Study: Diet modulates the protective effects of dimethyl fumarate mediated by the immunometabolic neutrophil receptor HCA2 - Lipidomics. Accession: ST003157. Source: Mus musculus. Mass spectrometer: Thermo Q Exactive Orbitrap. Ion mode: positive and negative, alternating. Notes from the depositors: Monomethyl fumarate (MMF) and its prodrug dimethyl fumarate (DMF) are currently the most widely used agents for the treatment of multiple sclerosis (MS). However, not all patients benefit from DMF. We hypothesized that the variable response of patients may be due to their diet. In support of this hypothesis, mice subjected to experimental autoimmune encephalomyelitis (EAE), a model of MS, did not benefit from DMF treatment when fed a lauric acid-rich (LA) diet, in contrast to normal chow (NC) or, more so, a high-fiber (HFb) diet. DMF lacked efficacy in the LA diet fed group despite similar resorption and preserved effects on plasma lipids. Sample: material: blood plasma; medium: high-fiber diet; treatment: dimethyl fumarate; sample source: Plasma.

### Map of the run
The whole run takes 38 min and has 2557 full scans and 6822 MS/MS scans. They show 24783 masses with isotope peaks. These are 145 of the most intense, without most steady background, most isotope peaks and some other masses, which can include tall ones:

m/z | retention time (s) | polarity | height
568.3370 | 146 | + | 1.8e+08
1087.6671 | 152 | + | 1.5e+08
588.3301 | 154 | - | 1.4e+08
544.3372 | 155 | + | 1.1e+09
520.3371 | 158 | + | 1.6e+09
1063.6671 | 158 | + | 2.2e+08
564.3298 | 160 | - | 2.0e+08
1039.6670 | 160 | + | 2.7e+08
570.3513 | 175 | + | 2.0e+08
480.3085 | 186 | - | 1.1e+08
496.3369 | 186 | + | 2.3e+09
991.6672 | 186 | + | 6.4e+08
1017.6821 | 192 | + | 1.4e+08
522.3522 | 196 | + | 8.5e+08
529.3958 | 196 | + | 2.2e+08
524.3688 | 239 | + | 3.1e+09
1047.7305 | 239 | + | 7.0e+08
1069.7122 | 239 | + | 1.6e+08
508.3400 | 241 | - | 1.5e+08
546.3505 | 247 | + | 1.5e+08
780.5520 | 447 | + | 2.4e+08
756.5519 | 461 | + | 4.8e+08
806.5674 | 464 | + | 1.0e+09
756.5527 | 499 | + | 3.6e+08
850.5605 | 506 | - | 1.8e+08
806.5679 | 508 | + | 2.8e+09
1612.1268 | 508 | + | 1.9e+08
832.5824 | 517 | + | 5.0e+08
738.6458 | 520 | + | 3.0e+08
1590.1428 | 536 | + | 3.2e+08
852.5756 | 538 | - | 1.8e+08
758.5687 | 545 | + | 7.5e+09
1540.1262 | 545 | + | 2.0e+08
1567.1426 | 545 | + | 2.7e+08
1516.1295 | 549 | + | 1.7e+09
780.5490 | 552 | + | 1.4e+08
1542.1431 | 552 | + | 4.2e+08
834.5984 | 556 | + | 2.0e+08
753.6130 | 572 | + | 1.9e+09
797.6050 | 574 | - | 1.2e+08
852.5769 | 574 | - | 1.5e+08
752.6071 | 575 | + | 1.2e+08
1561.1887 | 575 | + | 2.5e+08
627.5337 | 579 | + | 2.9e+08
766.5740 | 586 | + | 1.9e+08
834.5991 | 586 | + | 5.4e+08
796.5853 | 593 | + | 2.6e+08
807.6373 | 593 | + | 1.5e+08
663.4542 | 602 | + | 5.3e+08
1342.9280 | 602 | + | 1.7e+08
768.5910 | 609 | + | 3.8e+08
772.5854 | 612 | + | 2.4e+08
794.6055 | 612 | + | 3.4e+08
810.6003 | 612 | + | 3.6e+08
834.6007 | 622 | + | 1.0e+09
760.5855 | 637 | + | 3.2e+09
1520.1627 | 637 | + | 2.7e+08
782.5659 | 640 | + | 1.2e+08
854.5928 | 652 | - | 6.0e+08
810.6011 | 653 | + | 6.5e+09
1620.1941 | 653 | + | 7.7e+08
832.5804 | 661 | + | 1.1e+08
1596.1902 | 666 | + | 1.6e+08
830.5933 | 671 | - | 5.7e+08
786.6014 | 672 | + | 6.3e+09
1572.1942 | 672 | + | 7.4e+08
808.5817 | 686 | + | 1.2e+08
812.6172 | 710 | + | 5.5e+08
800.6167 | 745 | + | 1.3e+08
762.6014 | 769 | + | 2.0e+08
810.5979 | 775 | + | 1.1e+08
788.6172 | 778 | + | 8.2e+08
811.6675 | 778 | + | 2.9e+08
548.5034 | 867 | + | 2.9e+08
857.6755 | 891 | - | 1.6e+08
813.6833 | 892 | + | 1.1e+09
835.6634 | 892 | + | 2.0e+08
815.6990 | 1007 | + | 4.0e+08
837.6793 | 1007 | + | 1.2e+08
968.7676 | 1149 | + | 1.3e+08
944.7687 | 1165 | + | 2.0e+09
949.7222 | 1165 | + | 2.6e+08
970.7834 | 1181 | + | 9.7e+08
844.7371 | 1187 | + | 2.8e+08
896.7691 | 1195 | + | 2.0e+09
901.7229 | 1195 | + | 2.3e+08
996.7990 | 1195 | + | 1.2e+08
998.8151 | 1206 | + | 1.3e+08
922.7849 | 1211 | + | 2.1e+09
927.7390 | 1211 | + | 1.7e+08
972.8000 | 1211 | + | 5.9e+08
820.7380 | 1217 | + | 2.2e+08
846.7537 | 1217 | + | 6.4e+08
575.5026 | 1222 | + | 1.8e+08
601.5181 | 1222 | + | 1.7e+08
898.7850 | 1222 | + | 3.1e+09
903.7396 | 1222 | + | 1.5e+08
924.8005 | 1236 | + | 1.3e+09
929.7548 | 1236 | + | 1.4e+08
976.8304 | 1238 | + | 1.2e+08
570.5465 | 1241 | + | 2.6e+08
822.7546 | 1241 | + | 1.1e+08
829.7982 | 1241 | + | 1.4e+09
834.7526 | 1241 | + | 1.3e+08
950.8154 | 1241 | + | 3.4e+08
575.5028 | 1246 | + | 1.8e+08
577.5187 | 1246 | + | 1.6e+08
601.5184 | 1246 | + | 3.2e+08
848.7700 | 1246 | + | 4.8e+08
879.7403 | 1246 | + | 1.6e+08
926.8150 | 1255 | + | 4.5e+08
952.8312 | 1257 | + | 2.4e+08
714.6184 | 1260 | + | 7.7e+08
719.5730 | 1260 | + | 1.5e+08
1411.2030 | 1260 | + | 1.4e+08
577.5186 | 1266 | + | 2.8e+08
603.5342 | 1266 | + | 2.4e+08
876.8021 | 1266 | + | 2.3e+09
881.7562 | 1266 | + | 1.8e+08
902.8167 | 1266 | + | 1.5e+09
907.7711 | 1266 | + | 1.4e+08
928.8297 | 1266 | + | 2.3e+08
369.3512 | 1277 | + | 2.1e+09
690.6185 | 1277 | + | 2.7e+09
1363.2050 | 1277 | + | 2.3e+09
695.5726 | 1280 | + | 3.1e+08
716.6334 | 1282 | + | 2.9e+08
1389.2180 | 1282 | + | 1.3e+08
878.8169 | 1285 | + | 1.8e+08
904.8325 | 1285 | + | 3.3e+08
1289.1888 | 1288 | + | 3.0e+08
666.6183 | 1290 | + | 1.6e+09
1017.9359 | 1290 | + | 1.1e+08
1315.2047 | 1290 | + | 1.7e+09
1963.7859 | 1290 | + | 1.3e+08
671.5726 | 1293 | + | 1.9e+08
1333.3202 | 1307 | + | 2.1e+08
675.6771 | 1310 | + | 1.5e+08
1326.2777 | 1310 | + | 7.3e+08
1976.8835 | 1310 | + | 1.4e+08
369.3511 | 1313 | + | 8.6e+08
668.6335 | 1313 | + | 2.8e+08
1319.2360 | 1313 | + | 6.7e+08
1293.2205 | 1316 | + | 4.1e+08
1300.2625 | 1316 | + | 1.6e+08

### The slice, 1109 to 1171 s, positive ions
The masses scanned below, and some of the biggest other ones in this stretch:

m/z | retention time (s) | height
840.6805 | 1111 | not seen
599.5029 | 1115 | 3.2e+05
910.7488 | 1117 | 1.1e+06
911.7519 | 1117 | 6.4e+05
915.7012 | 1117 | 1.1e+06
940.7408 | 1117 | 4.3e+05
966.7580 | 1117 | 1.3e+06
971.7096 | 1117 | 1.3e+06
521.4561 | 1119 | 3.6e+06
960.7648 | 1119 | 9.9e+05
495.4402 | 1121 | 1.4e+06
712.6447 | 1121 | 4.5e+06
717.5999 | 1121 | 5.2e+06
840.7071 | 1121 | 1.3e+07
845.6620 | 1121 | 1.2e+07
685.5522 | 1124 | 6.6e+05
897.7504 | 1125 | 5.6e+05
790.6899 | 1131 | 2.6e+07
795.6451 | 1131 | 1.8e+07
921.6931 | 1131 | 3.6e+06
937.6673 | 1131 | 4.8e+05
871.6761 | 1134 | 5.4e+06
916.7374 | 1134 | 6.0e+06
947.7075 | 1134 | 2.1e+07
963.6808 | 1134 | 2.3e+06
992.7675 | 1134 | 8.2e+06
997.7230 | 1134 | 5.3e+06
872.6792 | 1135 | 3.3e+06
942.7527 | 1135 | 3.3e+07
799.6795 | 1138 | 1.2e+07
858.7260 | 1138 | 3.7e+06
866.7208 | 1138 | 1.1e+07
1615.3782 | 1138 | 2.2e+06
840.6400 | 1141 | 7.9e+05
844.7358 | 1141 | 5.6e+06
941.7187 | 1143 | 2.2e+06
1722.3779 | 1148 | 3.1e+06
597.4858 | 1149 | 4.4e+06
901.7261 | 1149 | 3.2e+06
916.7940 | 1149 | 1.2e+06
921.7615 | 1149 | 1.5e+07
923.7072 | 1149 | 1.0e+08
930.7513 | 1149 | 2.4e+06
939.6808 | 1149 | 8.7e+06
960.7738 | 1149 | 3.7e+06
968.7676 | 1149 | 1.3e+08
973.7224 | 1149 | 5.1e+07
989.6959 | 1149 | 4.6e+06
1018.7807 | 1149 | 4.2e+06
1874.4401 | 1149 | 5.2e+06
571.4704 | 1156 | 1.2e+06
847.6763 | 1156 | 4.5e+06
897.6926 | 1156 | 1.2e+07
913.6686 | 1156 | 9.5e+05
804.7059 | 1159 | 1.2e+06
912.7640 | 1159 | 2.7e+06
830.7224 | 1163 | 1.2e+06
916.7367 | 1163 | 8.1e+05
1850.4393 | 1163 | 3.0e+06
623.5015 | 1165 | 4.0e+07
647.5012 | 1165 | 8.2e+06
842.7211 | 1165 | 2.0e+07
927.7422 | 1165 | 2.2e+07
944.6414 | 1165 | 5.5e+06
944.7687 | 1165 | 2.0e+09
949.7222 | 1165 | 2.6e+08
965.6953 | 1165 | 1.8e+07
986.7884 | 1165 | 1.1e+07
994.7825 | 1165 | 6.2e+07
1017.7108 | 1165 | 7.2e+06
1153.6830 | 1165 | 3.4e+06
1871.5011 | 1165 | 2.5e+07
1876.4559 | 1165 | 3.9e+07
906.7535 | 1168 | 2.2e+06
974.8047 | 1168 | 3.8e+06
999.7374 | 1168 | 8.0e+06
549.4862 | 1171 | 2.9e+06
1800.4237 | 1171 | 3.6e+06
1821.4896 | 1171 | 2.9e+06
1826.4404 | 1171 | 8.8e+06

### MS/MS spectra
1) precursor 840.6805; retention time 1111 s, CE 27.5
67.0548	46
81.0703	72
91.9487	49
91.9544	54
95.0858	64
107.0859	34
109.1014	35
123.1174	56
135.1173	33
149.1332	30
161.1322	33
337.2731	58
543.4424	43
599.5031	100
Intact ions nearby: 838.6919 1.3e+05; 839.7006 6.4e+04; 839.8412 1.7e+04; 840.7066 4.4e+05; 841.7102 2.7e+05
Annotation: Small ions: 149.1332 C11H17+, 135.1173 C10H15+, 123.1174 C9H15+, 109.1014 C8H13+, 107.0859 C8H11+, 95.0858 C7H11+, 81.0703 C6H9+, 67.0548 C5H7+.

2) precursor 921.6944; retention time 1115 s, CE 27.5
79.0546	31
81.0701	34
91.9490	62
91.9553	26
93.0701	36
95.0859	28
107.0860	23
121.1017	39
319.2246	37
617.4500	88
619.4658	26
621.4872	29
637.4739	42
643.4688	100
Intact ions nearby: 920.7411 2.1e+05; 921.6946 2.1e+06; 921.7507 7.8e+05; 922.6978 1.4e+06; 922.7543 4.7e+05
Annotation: Tentative composition C59H94NaO6+.
Assigned peaks: m/z 79.0546 C6H7+; m/z 81.0701 C6H9+; m/z 93.0701 C7H9+; m/z 95.0859 C7H11+; m/z 107.0860 C8H11+; m/z 121.1017 C9H13+; m/z 319.2246 C18H32NaO3+; m/z 643.4688 C41H64NaO4+

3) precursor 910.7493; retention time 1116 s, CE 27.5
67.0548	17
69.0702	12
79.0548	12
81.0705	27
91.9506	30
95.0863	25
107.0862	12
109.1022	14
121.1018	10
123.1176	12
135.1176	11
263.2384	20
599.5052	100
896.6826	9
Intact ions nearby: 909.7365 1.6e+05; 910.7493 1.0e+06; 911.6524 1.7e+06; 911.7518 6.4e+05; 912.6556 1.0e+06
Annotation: Tentative composition C57H100NO7+.
Assigned peaks: m/z 67.0548 C5H7+; m/z 69.0702 C5H9+; m/z 79.0548 C6H7+; m/z 81.0705 C6H9+; m/z 95.0863 C7H11+; m/z 107.0862 C8H11+; m/z 109.1022 C8H13+; m/z 121.1018 C9H13+; m/z 123.1176 C9H15+; m/z 135.1176 C10H15+; m/z 263.2384 C18H31O+; m/z 599.5052 C39H67O4+

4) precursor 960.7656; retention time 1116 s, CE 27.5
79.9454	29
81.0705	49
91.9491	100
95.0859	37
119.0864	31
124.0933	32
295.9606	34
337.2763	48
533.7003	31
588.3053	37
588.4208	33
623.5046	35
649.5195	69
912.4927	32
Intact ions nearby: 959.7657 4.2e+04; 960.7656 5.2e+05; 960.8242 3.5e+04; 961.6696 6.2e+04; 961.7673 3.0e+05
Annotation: Tentative composition C61H102NO7+. Another ion of the same compound would help confirm this.

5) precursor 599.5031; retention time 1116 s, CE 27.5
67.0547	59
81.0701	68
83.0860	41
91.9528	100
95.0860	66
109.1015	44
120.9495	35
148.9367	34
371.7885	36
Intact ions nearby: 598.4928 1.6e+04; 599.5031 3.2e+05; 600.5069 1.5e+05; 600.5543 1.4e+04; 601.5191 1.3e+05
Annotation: Appears at about the same time as scan 3, which has this ion among its fragments, so it may be a piece broken off in the ion source. From this scan alone: Tentative composition C39H67O4+.
Assigned peaks: m/z 67.0547 C5H7+; m/z 81.0701 C6H9+; m/z 83.0860 C6H11+; m/z 95.0860 C7H11+; m/z 109.1015 C8H13+

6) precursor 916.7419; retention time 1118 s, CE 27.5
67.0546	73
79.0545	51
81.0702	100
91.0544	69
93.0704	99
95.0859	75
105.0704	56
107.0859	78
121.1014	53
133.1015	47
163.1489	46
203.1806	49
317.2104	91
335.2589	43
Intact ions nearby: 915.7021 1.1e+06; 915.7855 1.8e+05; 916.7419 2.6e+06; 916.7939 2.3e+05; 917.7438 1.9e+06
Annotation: Elutes with scan 2, and together they fit one molecule, C59H94O6, as [M+Na]+ there and [M+NH4]+ here. Level 3: TG 56:10 | C59H94O6 | [M+NH4]+.
Assigned peaks: m/z 67.0546 C5H7+; m/z 79.0545 C6H7+; m/z 81.0702 C6H9+; m/z 91.0544 C7H7+; m/z 93.0704 C7H9+; m/z 95.0859 C7H11+; m/z 105.0704 C8H9+; m/z 107.0859 C8H11+; m/z 121.1014 C9H13+; m/z 133.1015 C10H13+; m/z 163.1489 C12H19+; m/z 203.1806 C15H23+; m/z 317.2104 C20H29O3+; m/z 335.2589 C21H35O3+

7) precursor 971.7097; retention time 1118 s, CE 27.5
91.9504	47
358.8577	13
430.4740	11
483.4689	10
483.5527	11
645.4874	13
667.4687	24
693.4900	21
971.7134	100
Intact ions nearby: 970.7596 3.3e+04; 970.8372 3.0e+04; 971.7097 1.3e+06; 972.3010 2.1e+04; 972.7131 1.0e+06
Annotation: Composition C63H96NaO6+; not identified further. A better scan would help confirm this.

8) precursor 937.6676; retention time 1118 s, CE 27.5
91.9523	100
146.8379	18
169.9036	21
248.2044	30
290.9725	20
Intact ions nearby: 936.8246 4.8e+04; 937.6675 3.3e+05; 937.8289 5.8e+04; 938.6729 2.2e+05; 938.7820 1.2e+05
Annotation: Appears at about the same time as scan 6, and together they fit one molecule, C59H94O6, as [M+NH4]+ there and [M+K]+ here. So this ion is probably C59H94KO6+.

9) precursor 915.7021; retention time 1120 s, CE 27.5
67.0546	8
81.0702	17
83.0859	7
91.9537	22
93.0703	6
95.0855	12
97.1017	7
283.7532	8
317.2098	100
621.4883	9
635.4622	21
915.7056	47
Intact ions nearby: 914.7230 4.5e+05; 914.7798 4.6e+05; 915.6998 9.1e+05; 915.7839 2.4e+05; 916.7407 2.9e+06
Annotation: C57H96NaO7+; most likely C57H96O7 as [M+Na]+. No structure assigned. A better scan would help confirm this.
Assigned peaks: m/z 67.0546 C5H7+; m/z 81.0702 C6H9+; m/z 83.0859 C6H11+; m/z 93.0703 C7H9+; m/z 95.0855 C7H11+; m/z 97.1017 C7H13+; m/z 635.4622 C39H64NaO5+; m/z 915.7056 C57H96NaO7+ precursor

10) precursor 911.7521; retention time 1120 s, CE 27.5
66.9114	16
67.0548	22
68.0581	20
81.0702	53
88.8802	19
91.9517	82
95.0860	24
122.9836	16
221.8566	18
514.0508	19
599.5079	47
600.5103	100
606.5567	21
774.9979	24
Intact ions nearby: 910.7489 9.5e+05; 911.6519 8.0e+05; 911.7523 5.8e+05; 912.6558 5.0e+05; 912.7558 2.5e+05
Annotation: Tentative composition C57H100NO7+. The spectrum may be mixed.

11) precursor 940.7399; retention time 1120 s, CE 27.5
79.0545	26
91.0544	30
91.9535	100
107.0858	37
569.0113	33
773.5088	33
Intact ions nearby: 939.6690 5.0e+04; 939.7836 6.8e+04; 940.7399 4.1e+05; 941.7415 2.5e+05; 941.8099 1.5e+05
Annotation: Tentative composition C61H98NO6+. A better scan would help confirm this. Much of the strong signal is not assigned to this ion.

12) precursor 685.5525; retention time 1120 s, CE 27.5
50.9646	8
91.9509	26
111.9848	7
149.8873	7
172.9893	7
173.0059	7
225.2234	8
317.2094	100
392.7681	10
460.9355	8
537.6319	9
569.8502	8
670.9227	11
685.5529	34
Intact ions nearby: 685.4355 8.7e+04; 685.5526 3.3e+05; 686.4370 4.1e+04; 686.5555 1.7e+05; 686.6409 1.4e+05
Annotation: Reads as inorganic or metal-containing ion.

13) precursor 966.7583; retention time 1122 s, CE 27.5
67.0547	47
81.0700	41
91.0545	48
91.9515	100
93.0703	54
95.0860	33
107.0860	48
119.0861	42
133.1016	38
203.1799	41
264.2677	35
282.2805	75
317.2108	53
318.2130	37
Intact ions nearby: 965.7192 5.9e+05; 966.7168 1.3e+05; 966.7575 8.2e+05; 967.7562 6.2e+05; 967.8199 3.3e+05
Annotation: Composition C63H100NO6+; not identified further. A better scan would help confirm this.
Assigned peaks: m/z 67.0547 C5H7+; m/z 81.0700 C6H9+; m/z 91.0545 C7H7+; m/z 93.0703 C7H9+; m/z 95.0860 C7H11+; m/z 107.0860 C8H11+; m/z 119.0861 C9H11+; m/z 133.1016 C10H13+; m/z 203.1799 C15H23+; m/z 264.2677 C18H34N+; m/z 282.2805 C18H36NO+; m/z 317.2108 C20H29O3+

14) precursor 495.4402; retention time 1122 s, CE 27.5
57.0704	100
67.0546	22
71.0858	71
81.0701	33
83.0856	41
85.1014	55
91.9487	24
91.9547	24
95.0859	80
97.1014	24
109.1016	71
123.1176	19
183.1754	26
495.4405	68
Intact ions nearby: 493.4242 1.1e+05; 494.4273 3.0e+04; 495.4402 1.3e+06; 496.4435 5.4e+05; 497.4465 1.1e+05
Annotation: Tentative composition C31H59O4+.
Assigned peaks: m/z 57.0704 C4H9+; m/z 67.0546 C5H7+; m/z 71.0858 C5H11+; m/z 81.0701 C6H9+; m/z 83.0856 C6H11+; m/z 85.1014 C6H13+; m/z 95.0859 C7H11+; m/z 97.1014 C7H13+; m/z 109.1016 C8H13+; m/z 123.1176 C9H15+; m/z 183.1754 C12H23O+; m/z 495.4405 C31H59O4+ precursor

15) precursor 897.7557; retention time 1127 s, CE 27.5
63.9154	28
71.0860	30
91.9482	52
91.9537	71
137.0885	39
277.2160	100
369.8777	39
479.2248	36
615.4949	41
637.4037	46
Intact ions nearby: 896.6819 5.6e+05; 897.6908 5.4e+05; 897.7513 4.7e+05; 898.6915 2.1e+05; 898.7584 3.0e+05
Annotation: Composition C55H102NaO7+; not identified further. A better scan would help confirm this. The spectrum may be mixed.

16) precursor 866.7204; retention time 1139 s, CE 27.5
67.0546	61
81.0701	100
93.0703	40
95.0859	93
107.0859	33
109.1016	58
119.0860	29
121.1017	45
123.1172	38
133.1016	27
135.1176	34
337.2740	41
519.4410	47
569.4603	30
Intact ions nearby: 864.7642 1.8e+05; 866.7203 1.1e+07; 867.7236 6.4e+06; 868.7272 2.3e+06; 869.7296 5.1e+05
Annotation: Lipid: TG 52:7 (C55H92O6, [M+NH4]+). Sum composition; the individual chains are not resolved.
Assigned peaks: m/z 67.0546 C5H7+; m/z 81.0701 C6H9+; m/z 93.0703 C7H9+; m/z 95.0859 C7H11+; m/z 107.0859 C8H11+; m/z 109.1016 C8H13+; m/z 119.0860 C9H11+; m/z 121.1017 C9H13+; m/z 123.1172 C9H15+; m/z 133.1016 C10H13+; m/z 135.1176 C10H15+; m/z 337.2740 C21H37O3+; m/z 519.4410 C33H59O4+; m/z 569.4603 C37H61O4+

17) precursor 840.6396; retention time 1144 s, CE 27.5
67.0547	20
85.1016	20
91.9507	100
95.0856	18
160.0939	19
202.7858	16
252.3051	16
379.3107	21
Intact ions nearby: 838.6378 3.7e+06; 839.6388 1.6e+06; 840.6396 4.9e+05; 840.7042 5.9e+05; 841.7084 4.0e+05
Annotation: Small ions: 95.0856 C7H11+, 85.1016 C6H13+, 67.0547 C5H7+. The spectrum may be mixed.

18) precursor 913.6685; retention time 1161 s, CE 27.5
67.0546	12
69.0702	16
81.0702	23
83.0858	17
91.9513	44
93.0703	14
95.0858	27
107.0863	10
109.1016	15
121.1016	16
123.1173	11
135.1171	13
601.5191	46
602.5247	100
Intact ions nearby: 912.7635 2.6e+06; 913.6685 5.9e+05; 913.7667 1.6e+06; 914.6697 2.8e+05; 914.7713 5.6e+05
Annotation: Tentative composition C57H94KO6+.
Assigned peaks: m/z 67.0546 C5H7+; m/z 69.0702 C5H9+; m/z 81.0702 C6H9+; m/z 83.0858 C6H11+; m/z 93.0703 C7H9+; m/z 95.0858 C7H11+; m/z 107.0863 C8H11+; m/z 109.1016 C8H13+; m/z 121.1016 C9H13+; m/z 123.1173 C9H15+; m/z 135.1171 C10H15+; m/z 601.5191 C39H69O4+

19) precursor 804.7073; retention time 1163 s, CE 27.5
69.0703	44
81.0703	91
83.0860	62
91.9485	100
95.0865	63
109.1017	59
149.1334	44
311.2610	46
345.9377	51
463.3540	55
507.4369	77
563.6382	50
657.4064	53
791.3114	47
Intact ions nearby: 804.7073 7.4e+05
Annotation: Tentative composition C50H94NO6+.
Assigned peaks: m/z 69.0703 C5H9+; m/z 81.0703 C6H9+; m/z 83.0860 C6H11+; m/z 95.0865 C7H11+; m/z 109.1017 C8H13+; m/z 149.1334 C11H17+; m/z 311.2610 C19H35O3+

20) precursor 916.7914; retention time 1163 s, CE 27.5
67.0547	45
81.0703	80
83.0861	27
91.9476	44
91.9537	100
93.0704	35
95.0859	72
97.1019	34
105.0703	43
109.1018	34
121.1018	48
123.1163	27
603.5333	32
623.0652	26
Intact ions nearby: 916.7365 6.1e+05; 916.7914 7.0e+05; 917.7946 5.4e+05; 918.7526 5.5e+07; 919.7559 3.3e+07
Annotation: Tentative composition C57H106NO7+. A better scan would help confirm this.
Assigned peaks: m/z 67.0547 C5H7+; m/z 81.0703 C6H9+; m/z 83.0861 C6H11+; m/z 93.0704 C7H9+; m/z 95.0859 C7H11+; m/z 97.1019 C7H13+; m/z 105.0703 C8H9+; m/z 109.1018 C8H13+; m/z 121.1018 C9H13+; m/z 123.1163 C9H15+; m/z 603.5333 C39H71O4+

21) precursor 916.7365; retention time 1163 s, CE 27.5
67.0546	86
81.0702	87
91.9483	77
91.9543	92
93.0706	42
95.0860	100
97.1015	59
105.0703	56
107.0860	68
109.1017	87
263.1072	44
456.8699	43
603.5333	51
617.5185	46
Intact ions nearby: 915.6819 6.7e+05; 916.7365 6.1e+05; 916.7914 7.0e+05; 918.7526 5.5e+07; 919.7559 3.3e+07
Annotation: Tentative composition C59H98NO6+. A better scan would help confirm this. The spectrum may be mixed.
Assigned peaks: m/z 67.0546 C5H7+; m/z 81.0702 C6H9+; m/z 93.0706 C7H9+; m/z 95.0860 C7H11+; m/z 97.1015 C7H13+; m/z 105.0703 C8H9+; m/z 107.0860 C8H11+; m/z 109.1017 C8H13+; m/z 263.1072 C18H15O2+; m/z 603.5333 C39H71O4+

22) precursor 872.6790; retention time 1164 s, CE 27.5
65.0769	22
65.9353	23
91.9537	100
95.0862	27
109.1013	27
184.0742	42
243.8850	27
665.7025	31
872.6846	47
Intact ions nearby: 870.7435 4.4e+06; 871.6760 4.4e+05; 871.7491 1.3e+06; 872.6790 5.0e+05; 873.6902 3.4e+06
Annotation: Small ions: 109.1013 C8H13+, 95.0862 C7H11+.

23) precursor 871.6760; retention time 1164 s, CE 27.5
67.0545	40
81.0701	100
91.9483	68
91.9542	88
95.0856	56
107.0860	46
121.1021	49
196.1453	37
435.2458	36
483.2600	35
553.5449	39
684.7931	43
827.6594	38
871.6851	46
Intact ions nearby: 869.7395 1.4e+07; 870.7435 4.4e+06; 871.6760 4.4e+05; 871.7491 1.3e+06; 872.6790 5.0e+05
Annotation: This mass peaks at the same time as that of scan 16, and together they fit one molecule, C55H92O6, as [M+NH4]+ there and [M+Na]+ here. So this ion is probably C55H92NaO6+.

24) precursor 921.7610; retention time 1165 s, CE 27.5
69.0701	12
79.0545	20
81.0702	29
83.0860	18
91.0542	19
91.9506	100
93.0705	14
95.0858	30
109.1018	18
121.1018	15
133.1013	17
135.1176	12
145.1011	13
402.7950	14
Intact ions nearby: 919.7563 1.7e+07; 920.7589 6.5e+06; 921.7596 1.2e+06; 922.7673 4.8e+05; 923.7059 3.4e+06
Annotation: Small ions: 145.1011 C11H13+, 135.1176 C10H15+, 133.1013 C10H13+, 121.1018 C9H13+, 109.1018 C8H13+, 95.0858 C7H11+, 93.0705 C7H9+, 91.0542 C7H7+, 83.0860 C6H11+, 81.0702 C6H9+, 79.0545 C6H7+, 69.0701 C5H9+. Commonly read as 91.0542 (benzyl or tropylium), though other structures fit.

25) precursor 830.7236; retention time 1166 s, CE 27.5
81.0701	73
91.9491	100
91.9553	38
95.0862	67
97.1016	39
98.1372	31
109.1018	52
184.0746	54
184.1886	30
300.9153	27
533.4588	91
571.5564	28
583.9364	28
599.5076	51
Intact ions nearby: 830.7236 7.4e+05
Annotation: Level 4: C52H96NO6+.
Assigned peaks: m/z 81.0701 C6H9+; m/z 95.0862 C7H11+; m/z 97.1016 C7H13+; m/z 109.1018 C8H13+; m/z 533.4588 C34H61O4+; m/z 599.5076 C39H67O4+

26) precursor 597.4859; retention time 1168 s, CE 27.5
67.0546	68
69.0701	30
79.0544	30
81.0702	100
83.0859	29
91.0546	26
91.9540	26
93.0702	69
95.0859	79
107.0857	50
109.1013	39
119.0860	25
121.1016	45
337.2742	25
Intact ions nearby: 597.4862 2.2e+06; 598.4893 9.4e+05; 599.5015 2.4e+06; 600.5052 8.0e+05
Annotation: Tentative composition C39H65O4+.
Assigned peaks: m/z 67.0546 C5H7+; m/z 69.0701 C5H9+; m/z 79.0544 C6H7+; m/z 81.0702 C6H9+; m/z 83.0859 C6H11+; m/z 91.0546 C7H7+; m/z 93.0702 C7H9+; m/z 95.0859 C7H11+; m/z 107.0857 C8H11+; m/z 109.1013 C8H13+; m/z 119.0860 C9H11+; m/z 121.1016 C9H13+; m/z 337.2742 C21H37O3+

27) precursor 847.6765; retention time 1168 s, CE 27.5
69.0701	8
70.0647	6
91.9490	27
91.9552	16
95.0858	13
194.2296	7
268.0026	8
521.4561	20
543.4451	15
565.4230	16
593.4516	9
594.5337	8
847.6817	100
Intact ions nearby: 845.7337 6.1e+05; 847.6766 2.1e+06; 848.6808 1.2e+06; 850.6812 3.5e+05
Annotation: Small ions: 95.0858 C7H11+, 70.0647 C4H8N+, 69.0701 C5H9+. Commonly read as 70.0647 (proline immonium), though other structures fit.

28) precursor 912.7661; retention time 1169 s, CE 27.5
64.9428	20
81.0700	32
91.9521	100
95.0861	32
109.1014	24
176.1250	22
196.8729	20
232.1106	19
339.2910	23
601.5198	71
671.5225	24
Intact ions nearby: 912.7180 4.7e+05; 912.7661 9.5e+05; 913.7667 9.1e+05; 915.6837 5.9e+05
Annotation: Tentative composition C57H102NO7+. A better scan would help confirm this.
Assigned peaks: m/z 81.0700 C6H9+; m/z 95.0861 C7H11+; m/z 109.1014 C8H13+; m/z 232.1106 C14H16O3+•; m/z 339.2910 C21H39O3+; m/z 601.5198 C39H69O4+; m/z 671.5225 C42H71O6+

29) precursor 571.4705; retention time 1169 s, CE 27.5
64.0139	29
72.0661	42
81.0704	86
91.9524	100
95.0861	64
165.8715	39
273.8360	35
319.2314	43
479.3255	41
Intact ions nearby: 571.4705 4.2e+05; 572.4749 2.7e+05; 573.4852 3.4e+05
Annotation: Composition C37H63O4+; not identified further. A better scan would help confirm this. Much of the strong signal is not assigned to this ion.

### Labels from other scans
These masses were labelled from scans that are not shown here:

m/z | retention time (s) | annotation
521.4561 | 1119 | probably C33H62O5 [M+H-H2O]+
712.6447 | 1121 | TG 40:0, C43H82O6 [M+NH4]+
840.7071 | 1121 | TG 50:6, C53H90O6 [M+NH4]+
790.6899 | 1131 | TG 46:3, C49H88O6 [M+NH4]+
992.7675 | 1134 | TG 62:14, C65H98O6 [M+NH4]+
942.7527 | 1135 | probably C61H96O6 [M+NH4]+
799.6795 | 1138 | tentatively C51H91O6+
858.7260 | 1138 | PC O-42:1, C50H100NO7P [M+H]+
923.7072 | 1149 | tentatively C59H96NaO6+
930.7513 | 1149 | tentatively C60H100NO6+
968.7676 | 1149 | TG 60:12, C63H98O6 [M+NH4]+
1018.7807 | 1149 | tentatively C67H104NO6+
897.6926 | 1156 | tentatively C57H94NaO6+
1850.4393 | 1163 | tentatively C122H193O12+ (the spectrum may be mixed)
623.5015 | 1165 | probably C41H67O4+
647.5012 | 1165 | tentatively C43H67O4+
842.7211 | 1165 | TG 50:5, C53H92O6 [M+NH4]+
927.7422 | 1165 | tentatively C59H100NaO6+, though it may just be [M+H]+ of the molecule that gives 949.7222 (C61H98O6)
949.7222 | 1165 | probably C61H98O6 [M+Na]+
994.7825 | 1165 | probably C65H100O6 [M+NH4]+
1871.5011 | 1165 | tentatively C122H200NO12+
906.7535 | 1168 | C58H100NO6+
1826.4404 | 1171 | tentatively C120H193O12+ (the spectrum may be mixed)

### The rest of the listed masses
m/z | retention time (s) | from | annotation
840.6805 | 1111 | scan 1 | unassigned
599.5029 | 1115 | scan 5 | tentatively C39H67O4+
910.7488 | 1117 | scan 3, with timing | probably [M+NH4]+ of the molecule that gives 915.7012 (C57H96O7)
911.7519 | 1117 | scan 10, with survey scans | probably an isotope peak of 910.7488
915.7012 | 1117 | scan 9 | probably C57H96O7 [M+Na]+
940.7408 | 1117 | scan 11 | tentatively C61H98NO6+ (the spectrum may be mixed)
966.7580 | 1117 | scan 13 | probably C63H100NO6+
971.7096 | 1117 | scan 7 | probably C63H96NaO6+
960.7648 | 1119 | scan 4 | tentatively C61H102NO7+
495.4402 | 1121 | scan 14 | tentatively C31H59O4+
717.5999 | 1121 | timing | probably [M+Na]+ of the molecule that gives 712.6447 (TG 40:0)
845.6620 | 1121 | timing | probably [M+Na]+ of the molecule that gives 840.7071 (TG 50:6)
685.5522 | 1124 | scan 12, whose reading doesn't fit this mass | unassigned
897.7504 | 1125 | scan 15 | probably C55H102NaO7+ (the spectrum may be mixed)
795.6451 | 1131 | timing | probably [M+Na]+ of the molecule that gives 790.6899 (TG 46:3)
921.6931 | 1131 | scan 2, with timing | probably [M+Na]+ of the molecule that gives 916.7374 (TG 56:10)
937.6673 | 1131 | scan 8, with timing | probably [M+K]+ of the molecule that gives 916.7374 (TG 56:10)
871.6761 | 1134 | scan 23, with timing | probably [M+Na]+ of the molecule that gives 866.7208 (TG 52:7)
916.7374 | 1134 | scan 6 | TG 56:10, C59H94O6 [M+NH4]+
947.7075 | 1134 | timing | probably [M+Na]+ of the molecule that gives 942.7527 (C61H96O6)
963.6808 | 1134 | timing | probably [M+K]+ of the molecule that gives 942.7527 (C61H96O6)
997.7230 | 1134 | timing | probably [M+Na]+ of the molecule that gives 992.7675 (TG 62:14)
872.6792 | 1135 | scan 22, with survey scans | probably an isotope peak of 871.6761
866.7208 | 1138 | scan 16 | TG 52:7, C55H92O6 [M+NH4]+
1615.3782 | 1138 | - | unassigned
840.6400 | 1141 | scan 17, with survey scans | probably an isotope peak of 837.6340
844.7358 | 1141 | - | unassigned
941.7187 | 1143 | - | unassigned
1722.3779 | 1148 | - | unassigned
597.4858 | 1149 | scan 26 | tentatively C39H65O4+
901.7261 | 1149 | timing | probably [M+H]+ of the molecule that gives 923.7072 (tentatively C59H96O6)
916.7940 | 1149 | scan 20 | tentatively C57H106NO7+
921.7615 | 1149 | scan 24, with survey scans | probably an isotope peak of 918.7527
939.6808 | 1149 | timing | probably [M+K]+ of the molecule that gives 923.7072 (tentatively C59H96O6)
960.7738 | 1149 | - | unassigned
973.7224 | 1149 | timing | probably [M+Na]+ of the molecule that gives 968.7676 (TG 60:12)
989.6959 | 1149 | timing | probably [M+K]+ of the molecule that gives 968.7676 (TG 60:12)
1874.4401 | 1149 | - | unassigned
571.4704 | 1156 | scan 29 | probably C37H63O4+ (the spectrum may be mixed)
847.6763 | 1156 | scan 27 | unassigned
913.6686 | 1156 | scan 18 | tentatively C57H94KO6+
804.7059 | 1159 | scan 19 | tentatively C50H94NO6+
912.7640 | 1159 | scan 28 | tentatively C57H102NO7+
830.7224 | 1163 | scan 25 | C52H96NO6+
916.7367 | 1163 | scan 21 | tentatively C59H98NO6+ (the spectrum may be mixed)
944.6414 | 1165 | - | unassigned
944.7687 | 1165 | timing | probably [M+NH4]+ of the molecule that gives 949.7222 (C61H98O6)
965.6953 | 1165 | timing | probably [M+K]+ of the molecule that gives 949.7222 (C61H98O6)
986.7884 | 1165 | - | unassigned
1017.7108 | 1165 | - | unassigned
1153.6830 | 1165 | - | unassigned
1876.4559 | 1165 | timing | probably [2M+Na]+ of the molecule that gives 949.7222 (C61H98O6)
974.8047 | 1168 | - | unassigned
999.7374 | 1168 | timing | probably [M+Na]+ of the molecule that gives 994.7825 (C65H100O6)
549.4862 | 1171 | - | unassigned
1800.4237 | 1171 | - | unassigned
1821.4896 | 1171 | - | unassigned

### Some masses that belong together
- At 1117 s, 2 masses probably come from one molecule, C57H96O7: 915.7012 [M+Na]+ and 910.7488 [M+NH4]+.
- At 1121 s, 2 masses probably come from one molecule, TG 50:6 (C53H90O6): 840.7071 [M+NH4]+ and 845.6620 [M+Na]+.
- At 1121 s, 2 masses probably come from one molecule, TG 40:0 (C43H82O6): 712.6447 [M+NH4]+ and 717.5999 [M+Na]+.
- At 1131 s, 2 masses probably come from one molecule, TG 46:3 (C49H88O6): 790.6899 [M+NH4]+ and 795.6451 [M+Na]+.
- At 1134 s, 3 masses probably come from one molecule, TG 56:10 (C59H94O6): 916.7374 [M+NH4]+, 921.6931 [M+Na]+ and 937.6673 [M+K]+.
- At 1134 s, 2 masses probably come from one molecule, TG 62:14 (C65H98O6): 992.7675 [M+NH4]+ and 997.7230 [M+Na]+.
- At 1135 s, 3 masses probably come from one molecule, C61H96O6: 942.7527 [M+NH4]+, 947.7075 [M+Na]+ and 963.6808 [M+K]+.
- At 1138 s, 2 masses probably come from one molecule, TG 52:7 (C55H92O6): 866.7208 [M+NH4]+ and 871.6761 [M+Na]+.
- At 1149 s, 3 masses probably come from one molecule, TG 60:12 (C63H98O6): 968.7676 [M+NH4]+, 973.7224 [M+Na]+ and 989.6959 [M+K]+.
- At 1149 s, 3 masses probably come from one molecule, C59H96O6: 923.7072 [M+Na]+, 901.7261 [M+H]+ and 939.6808 [M+K]+.
- At 1165 s, 4 masses probably come from one molecule, C61H98O6: 949.7222 [M+Na]+, 944.7687 [M+NH4]+, 965.6953 [M+K]+ and 1876.4559 [2M+Na]+.
- At 1165 s, 2 masses probably come from one molecule, C65H100O6: 994.7825 [M+NH4]+ and 999.7374 [M+Na]+.